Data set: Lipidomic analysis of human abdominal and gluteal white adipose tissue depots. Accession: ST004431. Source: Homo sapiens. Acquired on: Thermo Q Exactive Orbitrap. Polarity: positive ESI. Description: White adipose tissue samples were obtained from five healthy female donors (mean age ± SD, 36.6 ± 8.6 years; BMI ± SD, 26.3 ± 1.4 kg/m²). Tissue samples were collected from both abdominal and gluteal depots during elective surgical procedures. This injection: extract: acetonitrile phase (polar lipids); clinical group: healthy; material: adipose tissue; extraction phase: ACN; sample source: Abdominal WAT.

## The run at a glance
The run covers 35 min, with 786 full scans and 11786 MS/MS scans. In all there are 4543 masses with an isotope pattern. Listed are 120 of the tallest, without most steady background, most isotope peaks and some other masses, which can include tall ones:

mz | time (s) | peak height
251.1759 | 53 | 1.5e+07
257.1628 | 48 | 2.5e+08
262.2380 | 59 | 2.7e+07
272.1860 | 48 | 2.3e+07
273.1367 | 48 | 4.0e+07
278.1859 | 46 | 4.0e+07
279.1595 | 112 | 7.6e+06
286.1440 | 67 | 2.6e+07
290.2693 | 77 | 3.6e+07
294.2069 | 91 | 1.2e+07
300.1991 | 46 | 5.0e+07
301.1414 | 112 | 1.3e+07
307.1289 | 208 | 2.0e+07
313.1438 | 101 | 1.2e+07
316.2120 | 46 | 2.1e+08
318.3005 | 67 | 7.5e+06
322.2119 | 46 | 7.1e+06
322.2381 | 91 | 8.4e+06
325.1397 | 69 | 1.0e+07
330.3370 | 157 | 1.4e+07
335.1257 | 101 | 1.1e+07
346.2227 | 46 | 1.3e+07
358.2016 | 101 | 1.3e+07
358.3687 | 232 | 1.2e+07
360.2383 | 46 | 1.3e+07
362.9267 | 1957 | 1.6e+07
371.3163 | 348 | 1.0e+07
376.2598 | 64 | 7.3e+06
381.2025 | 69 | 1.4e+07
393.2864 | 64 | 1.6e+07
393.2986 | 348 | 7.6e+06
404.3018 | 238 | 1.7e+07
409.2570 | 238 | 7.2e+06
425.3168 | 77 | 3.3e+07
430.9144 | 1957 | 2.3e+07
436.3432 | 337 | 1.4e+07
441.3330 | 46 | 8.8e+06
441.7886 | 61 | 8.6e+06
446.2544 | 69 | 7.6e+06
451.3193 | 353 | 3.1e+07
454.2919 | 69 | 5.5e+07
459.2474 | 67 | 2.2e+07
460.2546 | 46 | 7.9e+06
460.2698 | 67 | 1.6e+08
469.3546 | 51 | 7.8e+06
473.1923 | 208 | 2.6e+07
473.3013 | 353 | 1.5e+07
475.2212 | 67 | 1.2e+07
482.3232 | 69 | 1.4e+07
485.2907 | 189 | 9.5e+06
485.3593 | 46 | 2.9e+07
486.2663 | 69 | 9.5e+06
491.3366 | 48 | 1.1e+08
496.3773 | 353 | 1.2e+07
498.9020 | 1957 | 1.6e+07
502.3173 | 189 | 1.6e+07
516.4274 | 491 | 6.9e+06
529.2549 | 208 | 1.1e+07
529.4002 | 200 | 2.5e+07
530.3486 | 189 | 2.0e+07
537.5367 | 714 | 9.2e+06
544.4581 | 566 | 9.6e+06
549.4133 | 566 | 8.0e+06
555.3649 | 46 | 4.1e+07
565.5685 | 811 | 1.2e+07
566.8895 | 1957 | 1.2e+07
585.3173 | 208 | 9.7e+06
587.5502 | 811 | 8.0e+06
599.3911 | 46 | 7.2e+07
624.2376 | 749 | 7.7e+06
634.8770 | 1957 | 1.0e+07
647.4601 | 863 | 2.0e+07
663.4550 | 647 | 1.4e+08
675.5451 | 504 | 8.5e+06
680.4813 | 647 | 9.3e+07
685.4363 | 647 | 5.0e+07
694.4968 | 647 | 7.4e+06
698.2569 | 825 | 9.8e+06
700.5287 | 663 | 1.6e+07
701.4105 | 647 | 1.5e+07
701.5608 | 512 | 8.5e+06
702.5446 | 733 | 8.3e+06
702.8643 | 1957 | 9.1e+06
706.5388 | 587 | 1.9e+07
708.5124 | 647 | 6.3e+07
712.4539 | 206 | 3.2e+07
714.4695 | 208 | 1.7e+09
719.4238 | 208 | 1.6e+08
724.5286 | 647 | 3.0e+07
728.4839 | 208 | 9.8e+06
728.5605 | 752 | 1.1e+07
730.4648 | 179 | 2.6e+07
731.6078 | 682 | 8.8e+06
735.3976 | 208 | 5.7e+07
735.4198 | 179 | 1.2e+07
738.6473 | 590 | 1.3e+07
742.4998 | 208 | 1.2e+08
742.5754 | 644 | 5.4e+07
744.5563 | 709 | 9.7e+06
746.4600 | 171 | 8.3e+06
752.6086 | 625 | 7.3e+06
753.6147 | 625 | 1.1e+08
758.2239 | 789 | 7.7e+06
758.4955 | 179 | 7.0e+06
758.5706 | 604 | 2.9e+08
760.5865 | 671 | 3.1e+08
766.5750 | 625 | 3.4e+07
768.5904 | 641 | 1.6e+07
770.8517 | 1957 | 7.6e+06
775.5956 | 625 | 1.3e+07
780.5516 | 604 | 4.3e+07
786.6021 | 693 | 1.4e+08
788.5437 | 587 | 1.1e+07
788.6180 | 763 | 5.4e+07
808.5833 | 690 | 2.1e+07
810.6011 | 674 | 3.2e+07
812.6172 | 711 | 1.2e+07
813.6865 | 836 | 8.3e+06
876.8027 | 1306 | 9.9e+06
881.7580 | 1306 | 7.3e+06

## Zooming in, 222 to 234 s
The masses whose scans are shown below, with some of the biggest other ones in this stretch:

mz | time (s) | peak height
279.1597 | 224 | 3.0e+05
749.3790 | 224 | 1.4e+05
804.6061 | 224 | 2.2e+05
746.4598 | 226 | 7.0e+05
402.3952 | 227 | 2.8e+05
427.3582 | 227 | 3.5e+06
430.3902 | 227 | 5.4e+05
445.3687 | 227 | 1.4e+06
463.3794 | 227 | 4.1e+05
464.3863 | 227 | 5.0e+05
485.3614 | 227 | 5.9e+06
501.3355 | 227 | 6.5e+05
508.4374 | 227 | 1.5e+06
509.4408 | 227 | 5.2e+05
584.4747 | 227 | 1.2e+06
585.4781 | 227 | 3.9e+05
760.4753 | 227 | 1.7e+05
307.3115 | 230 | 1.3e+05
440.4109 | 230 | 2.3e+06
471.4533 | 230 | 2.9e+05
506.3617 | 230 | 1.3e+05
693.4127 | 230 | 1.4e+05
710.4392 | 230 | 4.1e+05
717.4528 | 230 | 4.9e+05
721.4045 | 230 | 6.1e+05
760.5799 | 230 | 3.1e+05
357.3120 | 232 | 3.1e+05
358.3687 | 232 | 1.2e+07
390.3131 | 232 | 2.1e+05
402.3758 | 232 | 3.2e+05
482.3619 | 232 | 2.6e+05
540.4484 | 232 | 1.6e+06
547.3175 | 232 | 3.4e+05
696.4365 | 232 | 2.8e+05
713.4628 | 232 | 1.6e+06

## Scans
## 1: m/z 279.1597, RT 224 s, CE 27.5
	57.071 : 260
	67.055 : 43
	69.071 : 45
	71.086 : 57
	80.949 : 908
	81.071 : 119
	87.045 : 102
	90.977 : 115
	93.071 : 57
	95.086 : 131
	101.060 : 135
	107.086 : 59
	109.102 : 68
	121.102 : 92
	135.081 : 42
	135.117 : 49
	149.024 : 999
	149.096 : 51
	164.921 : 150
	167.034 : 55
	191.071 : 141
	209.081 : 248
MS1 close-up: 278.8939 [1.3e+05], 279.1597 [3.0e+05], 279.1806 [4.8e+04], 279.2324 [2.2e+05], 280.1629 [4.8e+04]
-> Ion C16H23O4+, likely [M+H]+ of C16H22O4; structure open. Estimated probability 0.93.
Peaks: 209.081 C11H13O4+ (loss of C5H10) | 191.071 C11H11O3+ (loss of C5H12O) | 167.034 C8H7O4+ (loss of C8H16) | 149.096 C10H13O+ (loss of C6H10O3) | 149.024 C8H5O3+ (loss of C8H18O) | 135.117 C10H15+ (loss of C6H8O4) | 135.081 C9H11O+ (loss of C7H12O3) | 121.102 C9H13+ (loss of C7H10O4) | 109.102 C8H13+ (loss of C8H10O4) | 107.086 C8H11+ (loss of C8H12O4) | 101.060 C5H9O2+ (loss of C11H14O2) | 95.086 C7H11+ (loss of C9H12O4) | 93.071 C7H9+ (loss of C9H14O4) | 87.045 C4H7O2+ (loss of C12H16O2) | 81.071 C6H9+ (loss of C10H14O4) | 71.086 C5H11+ | 69.071 C5H9+ | 67.055 C5H7+ | 57.071 C4H9+
Ranked candidates for C16H22O4 [M+H]+: 2-O-pentan-2-yl 1-O-propyl benzene-1,2-dicarboxylate, CCCOC(=O)c1ccccc1C(=O)OC(C)CCC, p=0.05 | Dibutyl phthalate, CCCCOC(=O)c1ccccc1C(=O)OCCCC, p=0.04 | Diisobutyl phthalate, CC(C)COC(=O)c1ccccc1C(=O)OCC(C)C, p=0.03 | none of these, p=0.88

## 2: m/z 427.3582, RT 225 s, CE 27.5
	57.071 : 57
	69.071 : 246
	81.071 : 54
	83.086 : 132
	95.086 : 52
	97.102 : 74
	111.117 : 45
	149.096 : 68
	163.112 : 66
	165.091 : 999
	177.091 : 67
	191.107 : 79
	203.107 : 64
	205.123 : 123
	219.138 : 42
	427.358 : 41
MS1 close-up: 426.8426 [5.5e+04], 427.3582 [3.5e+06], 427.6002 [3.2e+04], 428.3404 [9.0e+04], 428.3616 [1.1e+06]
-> Ion C29H47O2+, likely [M+H]+ of C29H46O2; structure open. Estimated probability 0.84. Class: Prenol lipids.
Peaks: 427.358 C29H47O2+ (precursor) | 219.138 C14H19O2+ | 205.123 C13H17O2+ | 203.107 C13H15O2+ | 191.107 C12H15O2+ | 177.091 C11H13O2+ | 165.091 C10H13O2+ | 163.112 C11H15O+ | 149.096 C10H13O+ | 111.117 C8H15+ | 97.102 C7H13+ | 95.086 C7H11+ | 83.086 C6H11+ | 81.071 C6H9+ | 69.071 C5H9+ | 57.071 C4H9+
Ranked candidates for C29H46O2 [M+H]+: CC(C)=CCCC(C)=CCCC(C)CCCC1(C)CCc2c(C)c(O)c(C)c(C)c2O1, p=0.49 | none of these, p=0.51

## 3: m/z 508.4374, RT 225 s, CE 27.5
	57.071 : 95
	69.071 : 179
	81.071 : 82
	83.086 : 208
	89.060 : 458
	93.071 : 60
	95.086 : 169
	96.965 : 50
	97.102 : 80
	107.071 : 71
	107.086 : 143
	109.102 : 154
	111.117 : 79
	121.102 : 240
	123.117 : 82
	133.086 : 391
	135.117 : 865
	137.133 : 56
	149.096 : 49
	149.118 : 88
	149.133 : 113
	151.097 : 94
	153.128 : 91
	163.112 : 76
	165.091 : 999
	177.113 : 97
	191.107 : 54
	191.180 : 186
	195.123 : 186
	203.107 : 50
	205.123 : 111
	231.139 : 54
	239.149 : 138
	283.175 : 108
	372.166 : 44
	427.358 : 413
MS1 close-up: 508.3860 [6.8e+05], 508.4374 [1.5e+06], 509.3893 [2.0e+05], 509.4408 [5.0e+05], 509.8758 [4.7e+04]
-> Best ion formula, uncertain: C31H58NO4+. The call may need more than this one scan. Estimated probability 0.77.
Peaks: 427.358 C29H47O2+ | 231.139 C15H19O2+ | 205.123 C13H17O2+ | 203.107 C13H15O2+ | 191.180 C14H23+ | 191.107 C12H15O2+ | 165.091 C10H13O2+ | 163.112 C11H15O+ | 153.128 C10H17O+ | 151.097 C6H15O4+ | 149.133 C11H17+ | 149.118 C7H17O3+ | 149.096 C10H13O+ | 137.133 C10H17+ | 135.117 C10H15+ | 123.117 C9H15+ | 121.102 C9H13+ | 111.117 C8H15+ | 109.102 C8H13+ | 107.086 C8H11+ | 107.071 C4H11O3+ | 97.102 C7H13+ | 95.086 C7H11+ | 93.071 C7H9+ | 83.086 C6H11+ | 81.071 C6H9+ | 69.071 C5H9+ | 57.071 C4H9+

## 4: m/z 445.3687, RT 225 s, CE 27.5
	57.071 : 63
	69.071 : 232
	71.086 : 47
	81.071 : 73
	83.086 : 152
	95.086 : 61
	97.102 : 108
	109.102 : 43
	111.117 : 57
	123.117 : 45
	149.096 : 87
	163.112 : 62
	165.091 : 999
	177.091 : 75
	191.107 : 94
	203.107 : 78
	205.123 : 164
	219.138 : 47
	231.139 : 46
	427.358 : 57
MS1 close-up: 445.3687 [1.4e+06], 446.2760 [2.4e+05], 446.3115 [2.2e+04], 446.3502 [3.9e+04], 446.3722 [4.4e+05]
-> Composition C29H49O3+; not identified further. Estimated probability 1.00.
Peaks: 427.358 C29H47O2+ (loss of H2O) | 231.139 C15H19O2+ | 219.138 C14H19O2+ | 205.123 C13H17O2+ | 203.107 C13H15O2+ | 191.107 C12H15O2+ | 177.091 C11H13O2+ | 165.091 C10H13O2+ | 163.112 C11H15O+ | 149.096 C10H13O+ | 123.117 C9H15+ | 111.117 C8H15+ | 109.102 C8H13+ | 97.102 C7H13+ | 95.086 C7H11+ | 83.086 C6H11+ | 81.071 C6H9+ | 71.086 C5H11+ | 69.071 C5H9+ | 57.071 C4H9+

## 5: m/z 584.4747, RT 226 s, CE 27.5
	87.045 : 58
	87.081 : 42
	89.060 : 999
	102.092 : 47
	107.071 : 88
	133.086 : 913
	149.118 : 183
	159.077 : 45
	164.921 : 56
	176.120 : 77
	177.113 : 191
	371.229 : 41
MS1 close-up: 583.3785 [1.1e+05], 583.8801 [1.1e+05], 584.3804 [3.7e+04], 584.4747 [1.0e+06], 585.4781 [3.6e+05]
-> Ion C30H66NO9+, likely [M+NH4]+ of C30H62O9; structure open. Estimated probability 0.86.
Peaks: 371.229 C16H35O9+ | 177.113 C8H17O4+ | 149.118 C7H17O3+ | 133.086 C6H13O3+ | 107.071 C4H11O3+ | 89.060 C4H9O2+ | 87.081 C5H11O+ | 87.045 C4H7O2+
Ranked candidates for C30H62O9 [M+NH4]+: CCCCCCCCCCCCCCOCCOCCOCCOCCOCCOCCOCCOCCO, p=0.48 | none of these, p=0.52

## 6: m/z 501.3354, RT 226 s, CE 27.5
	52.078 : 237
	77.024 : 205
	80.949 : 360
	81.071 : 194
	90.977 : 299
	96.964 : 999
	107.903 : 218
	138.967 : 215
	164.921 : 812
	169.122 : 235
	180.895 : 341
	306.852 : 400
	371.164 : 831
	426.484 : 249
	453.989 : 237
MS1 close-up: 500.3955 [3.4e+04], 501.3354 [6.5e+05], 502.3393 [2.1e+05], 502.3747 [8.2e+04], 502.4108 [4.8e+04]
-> Composition C29H50KO4+; not identified further. This ion alone may not settle the call. Much of the strong signal is not assigned to this ion.

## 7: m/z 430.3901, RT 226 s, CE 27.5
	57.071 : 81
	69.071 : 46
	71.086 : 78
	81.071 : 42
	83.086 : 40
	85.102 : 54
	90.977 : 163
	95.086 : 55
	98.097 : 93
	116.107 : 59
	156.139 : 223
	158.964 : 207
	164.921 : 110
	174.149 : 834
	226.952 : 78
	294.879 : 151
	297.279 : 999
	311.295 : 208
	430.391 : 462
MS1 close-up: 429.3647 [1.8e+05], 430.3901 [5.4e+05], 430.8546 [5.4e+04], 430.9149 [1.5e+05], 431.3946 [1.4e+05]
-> Ion C25H52NO4+, likely [M+H]+ of C25H51NO4; structure open. Estimated probability 0.95.
Peaks: 430.391 C25H52NO4+ (precursor) | 311.295 C20H39O2+ (loss of C5H13NO2) | 297.279 C19H37O2+ (loss of C6H15NO2) | 174.149 C9H20NO2+ | 156.139 C9H18NO+ | 116.107 C6H14NO+ | 98.097 C6H12N+ | 95.086 C7H11+ | 85.102 C6H13+ | 83.086 C6H11+ | 81.071 C6H9+ | 71.086 C5H11+ | 69.071 C5H9+ | 57.071 C4H9+
Ranked candidates for C25H51NO4 [M+H]+: CCCCCCCCCCCCCCCC(=O)OC(C)CN(CC(C)O)CC(C)O (in silico), p=0.13 | none of these, p=0.87

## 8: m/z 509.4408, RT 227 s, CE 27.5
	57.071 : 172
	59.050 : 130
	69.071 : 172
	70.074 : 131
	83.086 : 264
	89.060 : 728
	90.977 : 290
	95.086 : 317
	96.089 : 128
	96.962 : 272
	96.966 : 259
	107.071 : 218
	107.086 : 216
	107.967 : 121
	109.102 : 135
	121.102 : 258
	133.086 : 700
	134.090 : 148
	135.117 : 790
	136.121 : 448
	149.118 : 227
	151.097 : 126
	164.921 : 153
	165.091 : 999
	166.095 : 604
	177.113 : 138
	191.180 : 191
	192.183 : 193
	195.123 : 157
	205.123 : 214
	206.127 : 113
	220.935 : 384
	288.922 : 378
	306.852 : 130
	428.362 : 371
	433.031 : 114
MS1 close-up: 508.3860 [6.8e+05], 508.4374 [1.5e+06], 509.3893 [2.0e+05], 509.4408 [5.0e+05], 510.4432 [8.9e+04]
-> Low-mass fragments fit 149.118 C7H17O3+, 135.117 C10H15+, 133.086 C6H13O3+, 121.102 C9H13+, 109.102 C8H13+, 107.086 C8H11+, 107.071 C4H11O3+, 95.086 C7H11+, 89.060 C4H9O2+. Commonly read as 133.086 (polyethylene glycol unit), 89.060 (polyethylene glycol unit), though other structures fit.

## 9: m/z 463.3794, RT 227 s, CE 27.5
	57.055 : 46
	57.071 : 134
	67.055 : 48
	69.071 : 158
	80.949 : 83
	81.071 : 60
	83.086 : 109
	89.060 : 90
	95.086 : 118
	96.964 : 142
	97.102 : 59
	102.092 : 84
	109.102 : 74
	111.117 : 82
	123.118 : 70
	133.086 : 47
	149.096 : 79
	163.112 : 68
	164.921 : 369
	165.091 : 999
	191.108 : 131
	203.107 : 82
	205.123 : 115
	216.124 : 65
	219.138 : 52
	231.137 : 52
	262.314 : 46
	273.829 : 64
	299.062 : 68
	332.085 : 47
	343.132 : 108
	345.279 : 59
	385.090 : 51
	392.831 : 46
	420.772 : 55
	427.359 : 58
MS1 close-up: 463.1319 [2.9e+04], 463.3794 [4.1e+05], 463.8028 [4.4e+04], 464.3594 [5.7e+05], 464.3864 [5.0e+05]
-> Elutes with scan 6, and the two masses fit one molecule, C29H50O4, as [M+K]+ there and [M+H]+ here. From this scan alone: Low-mass fragments fit 163.112 C11H15O+, 149.096 C10H13O+, 123.118 C9H15+, 111.117 C8H15+, 109.102 C8H13+, 102.092 C5H12NO+, 97.102 C7H13+, 95.086 C7H11+, 89.060 C4H9O2+, 83.086 C6H11+, 81.071 C6H9+.

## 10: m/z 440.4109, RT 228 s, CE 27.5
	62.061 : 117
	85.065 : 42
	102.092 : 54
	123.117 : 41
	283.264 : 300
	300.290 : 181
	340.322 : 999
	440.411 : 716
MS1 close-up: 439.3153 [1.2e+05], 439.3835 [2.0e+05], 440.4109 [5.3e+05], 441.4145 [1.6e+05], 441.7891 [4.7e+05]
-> Ion C27H54NO3+, likely [M+H]+ of C27H53NO3; structure open. Estimated probability 0.98. Class: Fatty Acyls.
Peaks: 440.411 C27H54NO3+ (precursor) | 340.322 C21H42NO2+ (loss of C6H12O) | 300.290 C18H38NO2+ (loss of C9H16O) | 283.264 C18H35O2+ (loss of C9H19NO) | 123.117 C9H15+ | 102.092 C5H12NO+ | 85.065 C5H9O+ | 62.061 C2H8NO+
Ranked candidates for C27H53NO3 [M+H]+: CCCCCCCCCCCCCCCC(=O)OCCN1C(C)(C)CC(O)CC1(C)C (in silico), p=0.20 | none of these, p=0.80

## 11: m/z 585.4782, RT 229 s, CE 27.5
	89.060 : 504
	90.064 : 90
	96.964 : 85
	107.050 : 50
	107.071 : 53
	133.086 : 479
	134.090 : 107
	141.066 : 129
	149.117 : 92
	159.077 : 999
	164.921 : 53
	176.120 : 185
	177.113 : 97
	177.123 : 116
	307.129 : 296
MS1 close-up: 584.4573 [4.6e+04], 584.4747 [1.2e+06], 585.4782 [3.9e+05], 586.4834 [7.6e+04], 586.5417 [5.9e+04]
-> Best ion formula, uncertain: C30H66NO9+. What was isolated is the M+1 isotope of that ion.

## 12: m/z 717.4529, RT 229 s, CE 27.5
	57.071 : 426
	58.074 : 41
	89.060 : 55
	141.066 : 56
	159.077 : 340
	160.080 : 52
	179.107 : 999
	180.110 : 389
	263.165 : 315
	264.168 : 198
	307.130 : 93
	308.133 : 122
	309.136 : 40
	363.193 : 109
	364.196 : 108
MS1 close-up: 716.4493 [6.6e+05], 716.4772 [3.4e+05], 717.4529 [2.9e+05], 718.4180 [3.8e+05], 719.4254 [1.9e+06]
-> Low-mass fragments fit 159.077 C6H11N2O3+, 141.066 C6H9N2O2+, 89.060 C4H9O2+.

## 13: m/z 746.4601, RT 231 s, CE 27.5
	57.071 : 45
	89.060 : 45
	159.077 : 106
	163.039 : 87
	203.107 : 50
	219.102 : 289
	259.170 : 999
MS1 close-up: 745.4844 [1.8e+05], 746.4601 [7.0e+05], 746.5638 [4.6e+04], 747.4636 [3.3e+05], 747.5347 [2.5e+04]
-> Candidate ion formulas, none certain: C40H64N3O10+, score 0.21. Low-mass fragments fit 159.077 C6H11N2O3+.

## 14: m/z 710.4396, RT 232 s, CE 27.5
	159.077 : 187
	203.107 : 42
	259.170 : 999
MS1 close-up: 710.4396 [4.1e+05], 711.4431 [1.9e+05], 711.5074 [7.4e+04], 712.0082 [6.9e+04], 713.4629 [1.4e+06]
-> Ion C40H60N3O8+, likely [M+NH4]+ of C40H56N2O8; structure open. Estimated probability 0.71.
Peaks: 259.170 C17H23O2+ | 203.107 C13H15O2+ | 159.077 C6H11N2O3+
Ranked candidates for C40H56N2O8 [M+NH4]+: CC(C)(C)c1cc(C=CC(=O)OCCNC(=O)C(=O)NCCOC(=O)C=Cc2cc(C(C)(C)C)c(O)c(C(C)(C)C)c2)cc(C(C)(C)C)c1O, p=0.48 | none of these, p=0.52

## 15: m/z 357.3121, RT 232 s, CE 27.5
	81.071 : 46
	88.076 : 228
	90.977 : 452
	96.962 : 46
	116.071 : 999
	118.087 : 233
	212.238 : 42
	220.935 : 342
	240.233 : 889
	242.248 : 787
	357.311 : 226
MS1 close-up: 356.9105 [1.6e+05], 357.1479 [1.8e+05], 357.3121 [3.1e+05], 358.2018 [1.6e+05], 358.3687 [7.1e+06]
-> Composition C20H41N2O3+; not identified further. Estimated probability 0.94.
Peaks: 357.311 C20H41N2O3+ (precursor) | 242.248 C15H32NO+ (loss of C5H9NO2) | 240.233 C15H30NO+ (loss of C5H11NO2) | 212.238 C14H30N+ (loss of C6H11NO3) | 118.087 C5H12NO2+ | 116.071 C5H10NO2+ | 88.076 C4H10NO+ | 81.071 C6H9+

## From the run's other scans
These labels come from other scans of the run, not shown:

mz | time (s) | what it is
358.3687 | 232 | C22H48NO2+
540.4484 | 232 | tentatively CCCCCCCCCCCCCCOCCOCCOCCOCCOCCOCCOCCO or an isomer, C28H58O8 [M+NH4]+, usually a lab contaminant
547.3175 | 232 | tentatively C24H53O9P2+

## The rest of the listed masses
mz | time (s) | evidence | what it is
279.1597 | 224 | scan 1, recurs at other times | probably C16H22O4 [M+H]+ (perhaps background, or a peak's tail)
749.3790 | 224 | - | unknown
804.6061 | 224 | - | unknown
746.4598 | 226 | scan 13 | unknown
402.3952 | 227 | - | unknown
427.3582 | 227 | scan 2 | probably C29H46O2 [M+H]+
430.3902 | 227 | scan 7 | probably C25H51NO4 [M+H]+
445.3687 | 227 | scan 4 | C29H49O3+
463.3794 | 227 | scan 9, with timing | probably [M+H]+ of the molecule that gives 501.3355 (C29H50O4)
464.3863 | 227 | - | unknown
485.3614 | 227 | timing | probably [M+Na]+ of the molecule that gives 501.3355 (C29H50O4)
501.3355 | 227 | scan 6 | probably C29H50KO4+ (the spectrum may be mixed), which with 463.3794 and 485.3614 fits [M+K]+ of C29H50O4
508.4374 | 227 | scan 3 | tentatively C31H58NO4+
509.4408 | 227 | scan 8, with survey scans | probably an isotope peak of 508.4374
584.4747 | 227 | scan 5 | probably C30H62O9 [M+NH4]+, in a PEG-type series, so probably a contaminant
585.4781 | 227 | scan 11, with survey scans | probably an isotope peak of 584.4747
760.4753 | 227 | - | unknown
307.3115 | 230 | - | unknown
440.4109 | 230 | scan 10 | probably C27H53NO3 [M+H]+
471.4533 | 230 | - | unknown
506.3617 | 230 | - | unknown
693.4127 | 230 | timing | probably [M+H]+ of the molecule that gives 710.4392 (C40H56N2O8)
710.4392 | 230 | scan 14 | probably C40H56N2O8 [M+NH4]+
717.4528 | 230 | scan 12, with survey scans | probably an isotope peak of 716.4493
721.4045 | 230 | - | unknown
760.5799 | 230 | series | likely a PEG-type polymer or detergent, one of a series with steps of C2H4O
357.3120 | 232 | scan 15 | C20H41N2O3+
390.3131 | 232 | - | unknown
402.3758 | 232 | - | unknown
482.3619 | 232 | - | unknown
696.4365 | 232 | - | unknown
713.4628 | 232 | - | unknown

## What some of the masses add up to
- At 227 s, 3 masses probably come from one molecule, C29H50O4: 501.3355 [M+K]+, 463.3794 [M+H]+ and 485.3614 [M+Na]+.
- At 230 s, 2 masses probably come from one molecule, C40H56N2O8: 710.4392 [M+NH4]+ and 693.4127 [M+H]+.